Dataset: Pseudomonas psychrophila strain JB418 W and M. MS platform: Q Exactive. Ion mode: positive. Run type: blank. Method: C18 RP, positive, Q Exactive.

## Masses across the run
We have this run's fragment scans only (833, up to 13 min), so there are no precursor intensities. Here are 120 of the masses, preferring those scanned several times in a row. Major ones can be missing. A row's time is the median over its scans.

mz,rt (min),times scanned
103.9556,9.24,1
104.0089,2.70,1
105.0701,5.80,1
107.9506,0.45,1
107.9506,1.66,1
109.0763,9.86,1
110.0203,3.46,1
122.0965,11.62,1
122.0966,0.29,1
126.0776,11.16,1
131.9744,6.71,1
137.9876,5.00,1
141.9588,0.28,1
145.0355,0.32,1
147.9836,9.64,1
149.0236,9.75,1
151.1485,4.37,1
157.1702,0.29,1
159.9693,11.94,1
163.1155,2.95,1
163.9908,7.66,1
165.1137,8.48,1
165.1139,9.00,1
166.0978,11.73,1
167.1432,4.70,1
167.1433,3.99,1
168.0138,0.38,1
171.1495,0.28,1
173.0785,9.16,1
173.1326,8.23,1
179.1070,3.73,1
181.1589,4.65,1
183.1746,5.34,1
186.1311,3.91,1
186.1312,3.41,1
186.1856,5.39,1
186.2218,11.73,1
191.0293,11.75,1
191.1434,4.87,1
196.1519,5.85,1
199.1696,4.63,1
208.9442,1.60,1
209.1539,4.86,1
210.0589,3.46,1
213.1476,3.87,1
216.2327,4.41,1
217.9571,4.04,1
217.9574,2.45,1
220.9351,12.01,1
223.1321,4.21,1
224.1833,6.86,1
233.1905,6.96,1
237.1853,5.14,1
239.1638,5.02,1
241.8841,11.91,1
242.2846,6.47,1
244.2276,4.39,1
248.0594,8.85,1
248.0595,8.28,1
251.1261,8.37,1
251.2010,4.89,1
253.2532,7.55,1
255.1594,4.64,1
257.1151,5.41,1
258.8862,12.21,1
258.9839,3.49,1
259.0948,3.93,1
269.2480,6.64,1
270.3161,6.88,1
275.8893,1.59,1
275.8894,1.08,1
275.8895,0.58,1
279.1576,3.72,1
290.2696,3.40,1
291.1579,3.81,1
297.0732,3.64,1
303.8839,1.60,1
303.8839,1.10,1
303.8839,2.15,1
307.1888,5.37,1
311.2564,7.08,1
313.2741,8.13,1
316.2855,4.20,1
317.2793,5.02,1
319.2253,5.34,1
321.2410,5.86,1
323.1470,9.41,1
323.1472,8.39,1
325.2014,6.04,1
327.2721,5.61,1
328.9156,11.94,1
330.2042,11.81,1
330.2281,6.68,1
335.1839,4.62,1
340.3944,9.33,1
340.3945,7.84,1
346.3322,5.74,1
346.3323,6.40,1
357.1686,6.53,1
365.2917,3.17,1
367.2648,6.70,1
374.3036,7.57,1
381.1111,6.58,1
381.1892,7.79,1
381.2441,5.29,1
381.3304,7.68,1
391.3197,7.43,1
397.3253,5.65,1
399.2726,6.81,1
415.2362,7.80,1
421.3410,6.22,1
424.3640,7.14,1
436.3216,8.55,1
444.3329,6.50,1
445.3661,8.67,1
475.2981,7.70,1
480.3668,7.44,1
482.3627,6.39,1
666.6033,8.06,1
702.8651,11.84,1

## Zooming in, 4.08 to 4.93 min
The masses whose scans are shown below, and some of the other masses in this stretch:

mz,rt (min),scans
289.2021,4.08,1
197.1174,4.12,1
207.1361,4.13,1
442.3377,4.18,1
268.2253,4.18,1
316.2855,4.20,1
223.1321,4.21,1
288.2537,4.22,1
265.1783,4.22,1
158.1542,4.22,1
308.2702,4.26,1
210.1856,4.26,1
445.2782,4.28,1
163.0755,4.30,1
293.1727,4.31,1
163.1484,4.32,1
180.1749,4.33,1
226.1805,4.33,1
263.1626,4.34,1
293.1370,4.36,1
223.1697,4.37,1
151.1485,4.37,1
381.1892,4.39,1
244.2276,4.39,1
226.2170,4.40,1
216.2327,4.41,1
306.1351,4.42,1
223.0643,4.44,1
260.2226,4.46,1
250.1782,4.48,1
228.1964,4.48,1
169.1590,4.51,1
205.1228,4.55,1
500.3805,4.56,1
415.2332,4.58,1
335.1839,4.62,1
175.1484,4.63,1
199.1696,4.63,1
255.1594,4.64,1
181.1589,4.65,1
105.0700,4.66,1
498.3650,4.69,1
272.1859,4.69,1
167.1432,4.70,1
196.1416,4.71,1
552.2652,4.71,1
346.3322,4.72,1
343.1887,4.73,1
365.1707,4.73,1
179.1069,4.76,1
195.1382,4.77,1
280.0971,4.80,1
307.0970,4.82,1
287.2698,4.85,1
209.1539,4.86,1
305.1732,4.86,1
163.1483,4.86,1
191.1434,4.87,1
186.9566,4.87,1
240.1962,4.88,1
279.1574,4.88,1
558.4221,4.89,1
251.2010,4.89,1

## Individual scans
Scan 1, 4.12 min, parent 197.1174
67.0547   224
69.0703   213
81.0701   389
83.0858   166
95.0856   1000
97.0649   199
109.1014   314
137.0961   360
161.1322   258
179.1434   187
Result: Ion formula C11H17O3+; adduct and structure open. (p = 1.00).
Fragment ions:
  137.0961 = C9H13O+ loss of C2H4O2
  109.1014 = C8H13+ loss of C3H4O3
  97.0649 = C6H9O+
  95.0856 = C7H11+
  83.0858 = C6H11+
  81.0701 = C6H9+
  69.0703 = C5H9+
  67.0547 = C5H7+

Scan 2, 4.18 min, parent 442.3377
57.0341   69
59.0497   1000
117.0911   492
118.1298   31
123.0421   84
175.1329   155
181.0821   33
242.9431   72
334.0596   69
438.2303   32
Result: [M+NH4]+ of C21H44O8, probably PPG (7), CC(O)COC(C)COC(C)COC(C)COC(C)COC(C)COC(C)CO. (p = 0.83). Class: Organooxygen compounds.
Fragment ions:
  175.1329 = C9H19O3+
  117.0911 = C6H13O2+
  59.0497 = C3H7O+
  57.0341 = C3H5O+
Possible structures for C21H44O8 [M+NH4]+ (probability):
  0.83 PPG (7), CC(O)COC(C)COC(C)COC(C)COC(C)COC(C)COC(C)CO
  0.03 CC(O)COCC(C)OCC(C)OCC(C)OCC(C)OCC(C)OCC(C)O
  0.14 not listed

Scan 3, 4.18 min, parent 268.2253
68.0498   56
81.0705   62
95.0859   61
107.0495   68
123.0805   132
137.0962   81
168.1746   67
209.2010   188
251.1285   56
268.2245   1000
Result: Tentative composition C14H31NNaO2+. This ion alone may not settle the call.

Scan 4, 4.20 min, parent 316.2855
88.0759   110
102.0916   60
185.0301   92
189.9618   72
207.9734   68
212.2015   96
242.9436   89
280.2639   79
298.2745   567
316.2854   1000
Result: Ion C18H38NO3+, likely [M+H]+ of C18H37NO3; structure open. (p = 0.81).
Fragment ions:
  316.2854 = C18H38NO3+ precursor
  298.2745 = C18H36NO2+ loss of H2O
  280.2639 = C18H34NO+ loss of 2 H2O
  212.2015 = C13H26NO+
  102.0916 = C5H12NO+
  88.0759 = C4H10NO+
Possible structures for C18H37NO3 [M+H]+ (probability):
  0.11 Prosopine, CC(O)CCCCCCCCCCC1CCC(O)C(CO)N1
  0.89 not listed

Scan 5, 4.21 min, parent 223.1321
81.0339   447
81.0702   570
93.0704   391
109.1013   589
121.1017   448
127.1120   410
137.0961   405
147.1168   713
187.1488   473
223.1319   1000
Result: By mass alone: 147.1168 C11H15+, 137.0961 C9H13O+, 127.1120 C8H15O+, 121.1017 C9H13+, 109.1013 C8H13+, 93.0704 C7H9+, 81.0702 C6H9+, 81.0339 C5H5O+. No formula scored well. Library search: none.

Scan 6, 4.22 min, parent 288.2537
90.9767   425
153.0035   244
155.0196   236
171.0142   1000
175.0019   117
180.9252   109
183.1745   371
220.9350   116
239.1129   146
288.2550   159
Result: Tentative composition C16H34NO3+. The call may need more than this one scan. Much of the strong signal is not assigned to this ion.

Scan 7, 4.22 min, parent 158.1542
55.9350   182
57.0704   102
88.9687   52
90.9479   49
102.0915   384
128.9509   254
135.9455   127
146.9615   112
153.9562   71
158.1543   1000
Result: Ion C9H20NO+, likely [M+H]+ of C9H19NO; structure open.

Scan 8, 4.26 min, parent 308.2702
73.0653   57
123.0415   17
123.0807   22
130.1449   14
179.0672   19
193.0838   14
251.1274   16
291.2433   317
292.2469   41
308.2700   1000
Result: Ion C18H34N3O+, likely [M+H]+ of C18H33N3O; structure open. (p = 0.85).
Fragment ions:
  308.2700 = C18H34N3O+ precursor
  291.2433 = C18H31N2O+ loss of NH3
  123.0807 = C8H11O+
  73.0653 = C4H9O+

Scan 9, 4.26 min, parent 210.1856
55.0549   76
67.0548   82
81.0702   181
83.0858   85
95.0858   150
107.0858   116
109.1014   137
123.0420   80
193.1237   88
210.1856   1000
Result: Ion formula C13H24NO+; adduct and structure open. (p = 0.97).
Fragment ions:
  210.1856 = C13H24NO+ precursor
  109.1014 = C8H13+
  107.0858 = C8H11+
  95.0858 = C7H11+
  83.0858 = C6H11+
  81.0702 = C6H9+
  67.0548 = C5H7+
  55.0549 = C4H7+

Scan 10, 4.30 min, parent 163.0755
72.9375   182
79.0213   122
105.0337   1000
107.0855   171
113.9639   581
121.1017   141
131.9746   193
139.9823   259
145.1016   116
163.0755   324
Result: Ion C10H11O2+, likely [M+H]+ of C10H10O2; structure open.

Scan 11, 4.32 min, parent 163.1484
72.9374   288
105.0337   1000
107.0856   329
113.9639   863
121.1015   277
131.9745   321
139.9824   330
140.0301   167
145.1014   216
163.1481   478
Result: Ion formula C12H19+; adduct and structure open. A better scan would help confirm this. Much of the strong signal is not assigned to this ion.

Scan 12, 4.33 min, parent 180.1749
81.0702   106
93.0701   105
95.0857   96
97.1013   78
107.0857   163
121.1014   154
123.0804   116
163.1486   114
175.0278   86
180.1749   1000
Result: Ion formula C12H22N+; adduct and structure open. Possibly formed in the source. (p = 0.99).
Fragment ions:
  180.1749 = C12H22N+ precursor
  163.1486 = C12H19+ loss of NH3
  121.1014 = C9H13+ loss of C3H9N
  107.0857 = C8H11+ loss of C4H11N
  97.1013 = C7H13+ loss of C5H9N
  95.0857 = C7H11+ loss of C5H11N
  93.0701 = C7H9+ loss of C5H13N
  81.0702 = C6H9+ loss of C6H13N

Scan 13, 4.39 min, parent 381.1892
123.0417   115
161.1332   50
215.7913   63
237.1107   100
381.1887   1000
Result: Tentative composition C18H30NaO7+. (p = 0.52).
Fragment ions:
  381.1887 = C18H30NaO7+ precursor
  237.1107 = C11H18NaO4+
  161.1332 = C12H17+
  123.0417 = C5H8NaO2+

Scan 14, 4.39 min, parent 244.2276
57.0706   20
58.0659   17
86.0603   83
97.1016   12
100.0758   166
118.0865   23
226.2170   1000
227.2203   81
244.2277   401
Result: Ion C14H30NO2+, likely [M+H]+ of C14H29NO2; structure open. (p = 0.95).
Fragment ions:
  244.2277 = C14H30NO2+ precursor
  226.2170 = C14H28NO+ loss of H2O
  100.0758 = C5H10NO+
  86.0603 = C4H8NO+

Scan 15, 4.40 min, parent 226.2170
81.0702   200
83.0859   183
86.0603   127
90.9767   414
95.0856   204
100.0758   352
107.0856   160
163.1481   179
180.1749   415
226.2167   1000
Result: Ion formula C14H28NO+; adduct and structure open. (p = 0.99).
Fragment ions:
  226.2167 = C14H28NO+ precursor
  180.1749 = C12H22N+ loss of C2H6O
  163.1481 = C12H19+
  107.0856 = C8H11+
  100.0758 = C5H10NO+
  95.0856 = C7H11+
  86.0603 = C4H8NO+
  83.0859 = C6H11+
  81.0702 = C6H9+

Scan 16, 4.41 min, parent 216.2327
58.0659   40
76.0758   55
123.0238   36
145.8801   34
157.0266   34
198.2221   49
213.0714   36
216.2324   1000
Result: Ion formula C13H30NO+; adduct and structure open. (p = 0.95).
Fragment ions:
  216.2324 = C13H30NO+ precursor
  198.2221 = C13H28N+ loss of H2O
  76.0758 = C3H10NO+
  58.0659 = C3H8N+
Possible structures for C13H29NO [M+H]+ (probability):
  0.20 2-[decyl(methyl)amino]ethanol, CCCCCCCCCCN(C)CCO
  0.80 not listed

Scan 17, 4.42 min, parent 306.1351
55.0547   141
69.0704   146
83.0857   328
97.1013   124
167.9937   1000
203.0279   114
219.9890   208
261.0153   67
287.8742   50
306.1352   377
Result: Tentative composition C17H24NS2+. (p = 0.51).
Fragment ions:
  306.1352 = C17H24NS2+ precursor
  167.9937 = C7H6NS2+
  97.1013 = C7H13+
  83.0857 = C6H11+
  69.0704 = C5H9+
  55.0547 = C4H7+

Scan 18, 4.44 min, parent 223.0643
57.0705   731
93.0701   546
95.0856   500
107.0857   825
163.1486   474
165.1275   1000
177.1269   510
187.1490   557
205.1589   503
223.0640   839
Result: By mass alone: 107.0857 C8H11+, 95.0856 C7H11+, 93.0701 C7H9+. No formula scored well. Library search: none.

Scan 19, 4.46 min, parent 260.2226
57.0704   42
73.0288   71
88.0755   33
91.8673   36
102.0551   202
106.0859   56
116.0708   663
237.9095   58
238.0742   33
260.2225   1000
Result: Ion C14H30NO3+, likely [M+H]+ of C14H29NO3; structure open. (p = 0.87).
Fragment ions:
  260.2225 = C14H30NO3+ precursor
  116.0708 = C5H10NO2+
  106.0859 = C4H12NO2+
  102.0551 = C4H8NO2+
  88.0755 = C4H10NO+
  73.0288 = C3H5O2+
  57.0704 = C4H9+

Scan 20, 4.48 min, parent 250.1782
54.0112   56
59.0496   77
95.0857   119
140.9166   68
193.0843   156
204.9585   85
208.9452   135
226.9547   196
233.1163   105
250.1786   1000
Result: Ion formula C13H25NNaO2+; adduct and structure open. This ion alone may not settle the call.

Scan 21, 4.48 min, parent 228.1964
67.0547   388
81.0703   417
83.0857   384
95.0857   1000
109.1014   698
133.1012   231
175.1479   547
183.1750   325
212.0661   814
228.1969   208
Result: Ion C13H26NO2+, likely [M+NH4]+ of C13H22O2; structure open. (p = 0.72).
Fragment ions:
  228.1969 = C13H26NO2+ precursor
  183.1750 = C12H23O+ loss of CH3NO
  175.1479 = C13H19+ loss of 2 H2O + NH3
  133.1012 = C10H13+
  109.1014 = C8H13+
  95.0857 = C7H11+
  83.0857 = C6H11+
  81.0703 = C6H9+
  67.0547 = C5H7+

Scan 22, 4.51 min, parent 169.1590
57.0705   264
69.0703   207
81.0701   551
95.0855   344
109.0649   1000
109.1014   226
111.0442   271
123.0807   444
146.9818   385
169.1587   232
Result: Ion C11H21O+, likely [M+H]+ of C11H20O; structure open. (p = 0.82).
Fragment ions:
  169.1587 = C11H21O+ precursor
  109.1014 = C8H13+ loss of C3H8O
  95.0855 = C7H11+ loss of C4H10O
  81.0701 = C6H9+ loss of C5H12O
  69.0703 = C5H9+
  57.0705 = C4H9+
Possible structures for C11H20O [M+H]+ (probability):
  0.10 10-Undecenal, C=CCCCCCCCCC=O
  0.09 4,8-Dimethylnona-3,7-dien-2-ol, CC(C)=CCCC(C)=CC(C)O
  0.05 [2-methyl-2-(4-methylpent-3-enyl)cyclopropyl]methanol, CC(C)=CCCC1(C)CC1CO
  0.04 2-Methylisoborneol, CC1(O)CC2CCC1(C)C2(C)C
  0.72 not listed

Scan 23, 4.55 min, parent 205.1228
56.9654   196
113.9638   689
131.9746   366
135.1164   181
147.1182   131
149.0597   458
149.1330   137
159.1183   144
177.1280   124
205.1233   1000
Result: Tentative composition C13H17O2+.

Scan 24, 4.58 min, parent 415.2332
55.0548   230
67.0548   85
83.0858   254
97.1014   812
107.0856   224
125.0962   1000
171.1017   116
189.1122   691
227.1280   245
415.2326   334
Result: Ion formula C21H35O8+; adduct and structure open. (p = 0.94).
Fragment ions:
  415.2326 = C21H35O8+ precursor
  227.1280 = C12H19O4+
  189.1122 = C9H17O4+
  171.1017 = C9H15O3+
  125.0962 = C8H13O+
  107.0856 = C8H11+
  97.1014 = C7H13+
  83.0858 = C6H11+
  67.0548 = C5H7+
  55.0548 = C4H7+

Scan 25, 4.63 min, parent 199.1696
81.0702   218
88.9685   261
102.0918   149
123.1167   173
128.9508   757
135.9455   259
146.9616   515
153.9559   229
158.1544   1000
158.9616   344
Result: Ion C12H23O2+, likely [M+H]+ of C12H22O2; structure open. Much of the strong signal is not assigned to this ion.

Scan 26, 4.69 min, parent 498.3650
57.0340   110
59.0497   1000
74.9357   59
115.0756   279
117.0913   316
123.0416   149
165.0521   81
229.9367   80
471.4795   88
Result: Ion C24H52NO9+, likely [M+NH4]+ of C24H48O9; structure open. (p = 0.85). Class: Organooxygen compounds.
Fragment ions:
  117.0913 = C6H13O2+
  115.0756 = C6H11O2+
  59.0497 = C3H7O+
  57.0340 = C3H5O+

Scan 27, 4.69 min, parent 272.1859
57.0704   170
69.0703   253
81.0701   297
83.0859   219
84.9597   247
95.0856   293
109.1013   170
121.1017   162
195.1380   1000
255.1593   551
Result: Ion formula C14H26NO4+; adduct and structure open. (p = 0.99).
Fragment ions:
  255.1593 = C14H23O4+ loss of NH3
  195.1380 = C12H19O2+ loss of C2H7NO2
  121.1017 = C9H13+
  109.1013 = C8H13+
  95.0856 = C7H11+
  83.0859 = C6H11+
  81.0701 = C6H9+
  69.0703 = C5H9+
  57.0704 = C4H9+

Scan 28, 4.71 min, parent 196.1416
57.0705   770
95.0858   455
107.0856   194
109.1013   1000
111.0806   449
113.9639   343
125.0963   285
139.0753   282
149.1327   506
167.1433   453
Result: Ion formula C12H19O2+; adduct and structure open. What was isolated is the M+1 isotope of that ion. (p = 0.98)

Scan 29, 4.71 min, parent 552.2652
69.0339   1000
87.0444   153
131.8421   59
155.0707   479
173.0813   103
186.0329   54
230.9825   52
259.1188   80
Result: [M+NH4]+ of C24H38O13, probably CC(O)CC(=O)OC(C)CC(=O)OC(C)CC(=O)OC(C)CC(=O)OC(C)CC(=O)OC(C)CC(=O)O. (p = 0.78). Class: Carboxylic acids and derivatives.
Fragment ions:
  259.1188 = C12H19O6+
  173.0813 = C8H13O4+
  155.0707 = C8H11O3+
  87.0444 = C4H7O2+
  69.0339 = C4H5O+
Possible structures for C24H38O13 [M+NH4]+ (probability):
  0.78 CC(O)CC(=O)OC(C)CC(=O)OC(C)CC(=O)OC(C)CC(=O)OC(C)CC(=O)OC(C)CC(=O)O
  0.22 not listed

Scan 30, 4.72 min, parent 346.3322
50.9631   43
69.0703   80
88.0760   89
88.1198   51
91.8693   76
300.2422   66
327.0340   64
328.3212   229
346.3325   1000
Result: Ion formula C20H44NO3+; adduct and structure open. (p = 0.96).
Fragment ions:
  346.3325 = C20H44NO3+ precursor
  328.3212 = C20H42NO2+ loss of H2O
  88.0760 = C4H10NO+
  69.0703 = C5H9+

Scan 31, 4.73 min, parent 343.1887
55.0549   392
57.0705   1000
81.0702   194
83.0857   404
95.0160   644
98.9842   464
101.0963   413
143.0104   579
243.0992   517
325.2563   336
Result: Tentative composition C14H32O7P+. (p = 0.59).
Fragment ions:
  243.0992 = C8H20O6P+
  143.0104 = C2H8O5P+
  101.0963 = C6H13O+
  98.9842 = H4O4P+
  83.0857 = C6H11+
  81.0702 = C6H9+
  57.0705 = C4H9+
  55.0549 = C4H7+

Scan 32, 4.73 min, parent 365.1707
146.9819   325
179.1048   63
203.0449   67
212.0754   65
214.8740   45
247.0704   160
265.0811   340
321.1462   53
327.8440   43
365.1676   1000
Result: Ranked ion formulas (unconfirmed): C14H31NaO7P+, score 0.65. The first would be C14H31O7P as [M+Na]+. Under C14H31NaO7P+: peaks explained: 265.0811 C8H19NaO6P+, 247.0704 C8H17NaO5P+, 203.0449 C6H13NaO4P+, 146.9819 C2H5NaO4P+. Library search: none.

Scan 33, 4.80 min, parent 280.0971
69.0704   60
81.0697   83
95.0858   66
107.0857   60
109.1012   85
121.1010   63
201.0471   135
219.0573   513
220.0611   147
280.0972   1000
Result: By mass alone: 95.0858 C7H11+, 81.0697 C6H9+, 69.0704 C5H9+. No formula scored well. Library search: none.

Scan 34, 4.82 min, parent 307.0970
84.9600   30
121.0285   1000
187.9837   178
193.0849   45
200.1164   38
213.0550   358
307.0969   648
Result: Ion C19H15O4+, likely [M+H]+ of C19H14O4; structure open. (p = 0.83).
Fragment ions:
  307.0969 = C19H15O4+ precursor
  213.0550 = C13H9O3+ loss of C6H6O
  121.0285 = C7H5O2+
Possible structures for C19H14O4 [M+H]+ (probability):
  0.42 Cc1ccc2occ(C=CC(=O)c3ccccc3O)c(=O)c2c1
  0.58 not listed

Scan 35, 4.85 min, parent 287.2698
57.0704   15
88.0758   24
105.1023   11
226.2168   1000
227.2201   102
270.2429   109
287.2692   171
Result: Ion C16H35N2O2+, likely [M+H]+ of C16H34N2O2; structure open. (p = 0.99).
Fragment ions:
  287.2692 = C16H35N2O2+ precursor
  270.2429 = C16H32NO2+ loss of NH3
  226.2168 = C14H28NO+ loss of C2H7NO
Possible structures for C16H34N2O2 [M+H]+ (probability):
  0.46 N-[2-(2-hydroxyethylamino)ethyl]dodecanamide, CCCCCCCCCCCC(=O)NCCNCCO
  0.54 not listed

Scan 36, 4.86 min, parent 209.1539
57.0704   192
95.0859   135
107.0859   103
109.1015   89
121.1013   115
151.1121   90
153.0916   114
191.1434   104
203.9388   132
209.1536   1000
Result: Ion formula C13H21O2+; adduct and structure open. (p = 1.00).
Fragment ions:
  209.1536 = C13H21O2+ precursor
  191.1434 = C13H19O+ loss of H2O
  153.0916 = C9H13O2+ loss of C4H8
  151.1121 = C10H15O+ loss of C3H6O
  121.1013 = C9H13+ loss of C4H8O2
  109.1015 = C8H13+
  107.0859 = C8H11+
  95.0859 = C7H11+
  57.0704 = C4H9+
Possible structures for C13H20O2 [M+H]+ (probability):
  0.14 CC(=O)C=CC12OC1(C)CCCC2(C)C
  0.86 not listed

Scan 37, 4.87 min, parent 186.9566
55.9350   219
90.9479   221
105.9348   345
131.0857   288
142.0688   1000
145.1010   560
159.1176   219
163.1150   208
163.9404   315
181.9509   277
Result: No formula scored well. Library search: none.

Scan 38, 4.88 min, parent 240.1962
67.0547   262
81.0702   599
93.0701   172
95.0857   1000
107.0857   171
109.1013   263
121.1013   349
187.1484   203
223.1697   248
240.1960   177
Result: Ion formula C14H26NO2+; adduct and structure open. (p = 0.99).
Fragment ions:
  240.1960 = C14H26NO2+ precursor
  223.1697 = C14H23O2+ loss of NH3
  187.1484 = C14H19+ loss of 2 H2O + NH3
  121.1013 = C9H13+
  109.1013 = C8H13+
  107.0857 = C8H11+
  95.0857 = C7H11+
  93.0701 = C7H9+
  81.0702 = C6H9+
  67.0547 = C5H7+

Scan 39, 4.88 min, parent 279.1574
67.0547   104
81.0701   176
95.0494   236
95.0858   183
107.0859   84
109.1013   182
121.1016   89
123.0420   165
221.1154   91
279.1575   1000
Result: Ion formula C14H24NaO4+; adduct and structure open. This ion alone may not settle the call. (p = 0.98).
Fragment ions:
  279.1575 = C14H24NaO4+ precursor
  221.1154 = C11H18NaO3+ loss of C3H6O
  123.0420 = C5H8NaO2+
  121.1016 = C9H13+
  109.1013 = C8H13+
  107.0859 = C8H11+
  95.0858 = C7H11+
  95.0494 = C6H7O+
  81.0701 = C6H9+
  67.0547 = C5H7+

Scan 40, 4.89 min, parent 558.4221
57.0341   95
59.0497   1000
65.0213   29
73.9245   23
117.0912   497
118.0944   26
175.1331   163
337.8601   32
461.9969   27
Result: PPG (9), CC(O)COC(C)COC(C)COC(C)COC(C)COC(C)COC(C)COC(C)COC(C)CO; C27H56O10, [M+NH4]+. No standard was run. (p = 0.97). Class: Organooxygen compounds.
Fragment ions:
  175.1331 = C9H19O3+
  117.0912 = C6H13O2+
  59.0497 = C3H7O+
  57.0341 = C3H5O+
Possible structures for C27H56O10 [M+NH4]+ (probability):
  0.97 PPG (9), CC(O)COC(C)COC(C)COC(C)COC(C)COC(C)COC(C)COC(C)COC(C)CO
  0.03 not listed

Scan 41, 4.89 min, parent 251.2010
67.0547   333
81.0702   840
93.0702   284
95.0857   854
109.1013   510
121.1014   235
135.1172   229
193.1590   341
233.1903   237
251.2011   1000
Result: Ion formula C16H27O2+; adduct and structure open. (p = 1.00). Class: Fatty Acyls.
Fragment ions:
  251.2011 = C16H27O2+ precursor
  233.1903 = C16H25O+ loss of H2O
  193.1590 = C13H21O+ loss of C3H6O
  135.1172 = C10H15+
  121.1014 = C9H13+
  109.1013 = C8H13+
  95.0857 = C7H11+
  93.0702 = C7H9+
  81.0702 = C6H9+
  67.0547 = C5H7+

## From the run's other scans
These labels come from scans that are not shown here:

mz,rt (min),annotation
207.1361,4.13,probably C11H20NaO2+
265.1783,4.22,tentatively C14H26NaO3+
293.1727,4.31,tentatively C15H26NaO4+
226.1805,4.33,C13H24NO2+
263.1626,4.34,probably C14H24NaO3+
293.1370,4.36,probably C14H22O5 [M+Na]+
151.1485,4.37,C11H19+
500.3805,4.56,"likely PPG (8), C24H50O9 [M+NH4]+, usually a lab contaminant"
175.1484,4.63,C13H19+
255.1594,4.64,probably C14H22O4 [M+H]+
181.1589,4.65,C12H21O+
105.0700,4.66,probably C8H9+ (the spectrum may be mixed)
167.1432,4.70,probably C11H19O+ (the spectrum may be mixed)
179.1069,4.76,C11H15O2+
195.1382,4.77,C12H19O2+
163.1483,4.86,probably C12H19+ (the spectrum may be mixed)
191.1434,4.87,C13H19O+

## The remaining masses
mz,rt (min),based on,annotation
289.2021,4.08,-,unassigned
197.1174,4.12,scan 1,C11H17O3+
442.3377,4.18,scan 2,"likely PPG (7), C21H44O8 [M+NH4]+, usually a lab contaminant"
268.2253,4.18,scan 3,tentatively C14H31NNaO2+
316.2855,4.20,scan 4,probably C18H37NO3 [M+H]+
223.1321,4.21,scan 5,unassigned
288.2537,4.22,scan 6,tentatively C16H34NO3+ (the spectrum may be mixed)
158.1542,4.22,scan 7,probably C9H19NO [M+H]+
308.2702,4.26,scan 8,probably C18H33N3O [M+H]+
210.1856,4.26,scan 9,C13H24NO+
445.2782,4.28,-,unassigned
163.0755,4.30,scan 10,probably C10H10O2 [M+H]+
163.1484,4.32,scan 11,probably C12H19+ (the spectrum may be mixed)
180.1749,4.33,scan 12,C12H22N+
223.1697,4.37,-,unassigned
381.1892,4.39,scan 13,tentatively C18H30NaO7+
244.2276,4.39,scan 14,probably C14H29NO2 [M+H]+
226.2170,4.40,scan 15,C14H28NO+
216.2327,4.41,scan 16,C13H30NO+
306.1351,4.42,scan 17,tentatively C17H24NS2+
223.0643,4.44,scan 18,unassigned
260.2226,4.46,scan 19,probably C14H29NO3 [M+H]+
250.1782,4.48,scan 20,probably C13H25NNaO2+
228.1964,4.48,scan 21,probably C13H22O2 [M+NH4]+
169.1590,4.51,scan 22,probably C11H20O [M+H]+
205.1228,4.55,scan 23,tentatively C13H17O2+
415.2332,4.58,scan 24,C21H35O8+
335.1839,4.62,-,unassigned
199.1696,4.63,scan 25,probably C12H22O2 [M+H]+ (the spectrum may be mixed)
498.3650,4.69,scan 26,probably C24H48O9 [M+NH4]+
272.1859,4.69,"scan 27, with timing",probably [M+NH4]+ of the molecule that gives 255.1594 (C14H22O4)
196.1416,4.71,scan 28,perhaps an isotope peak of C12H19O2+
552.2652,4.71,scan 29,"likely CC(O)CC(=O)OC(C)CC(=O)OC(C)CC(=O)OC(C)CC(=O)OC(C)CC(=O)OC(C)CC(=O)O, C24H38O13 [M+NH4]+, usually a lab contaminant"
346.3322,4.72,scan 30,C20H44NO3+
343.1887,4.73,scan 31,tentatively C14H32O7P+
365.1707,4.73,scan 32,unassigned
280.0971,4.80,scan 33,unassigned
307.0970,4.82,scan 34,probably C19H14O4 [M+H]+
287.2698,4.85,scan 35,probably C16H34N2O2 [M+H]+
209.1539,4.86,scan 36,C13H21O2+
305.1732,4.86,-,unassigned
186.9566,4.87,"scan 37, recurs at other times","unassigned (perhaps background, or a peak's tail)"
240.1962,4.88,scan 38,C14H26NO2+
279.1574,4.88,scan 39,probably C14H24NaO4+
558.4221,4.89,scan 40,"PPG (9), C27H56O10 [M+NH4]+, usually a lab contaminant"
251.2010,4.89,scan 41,C16H27O2+

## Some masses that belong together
- At 4.64 min, 2 masses probably come from one molecule, C14H22O4: 255.1594 [M+H]+ and 272.1859 [M+NH4]+.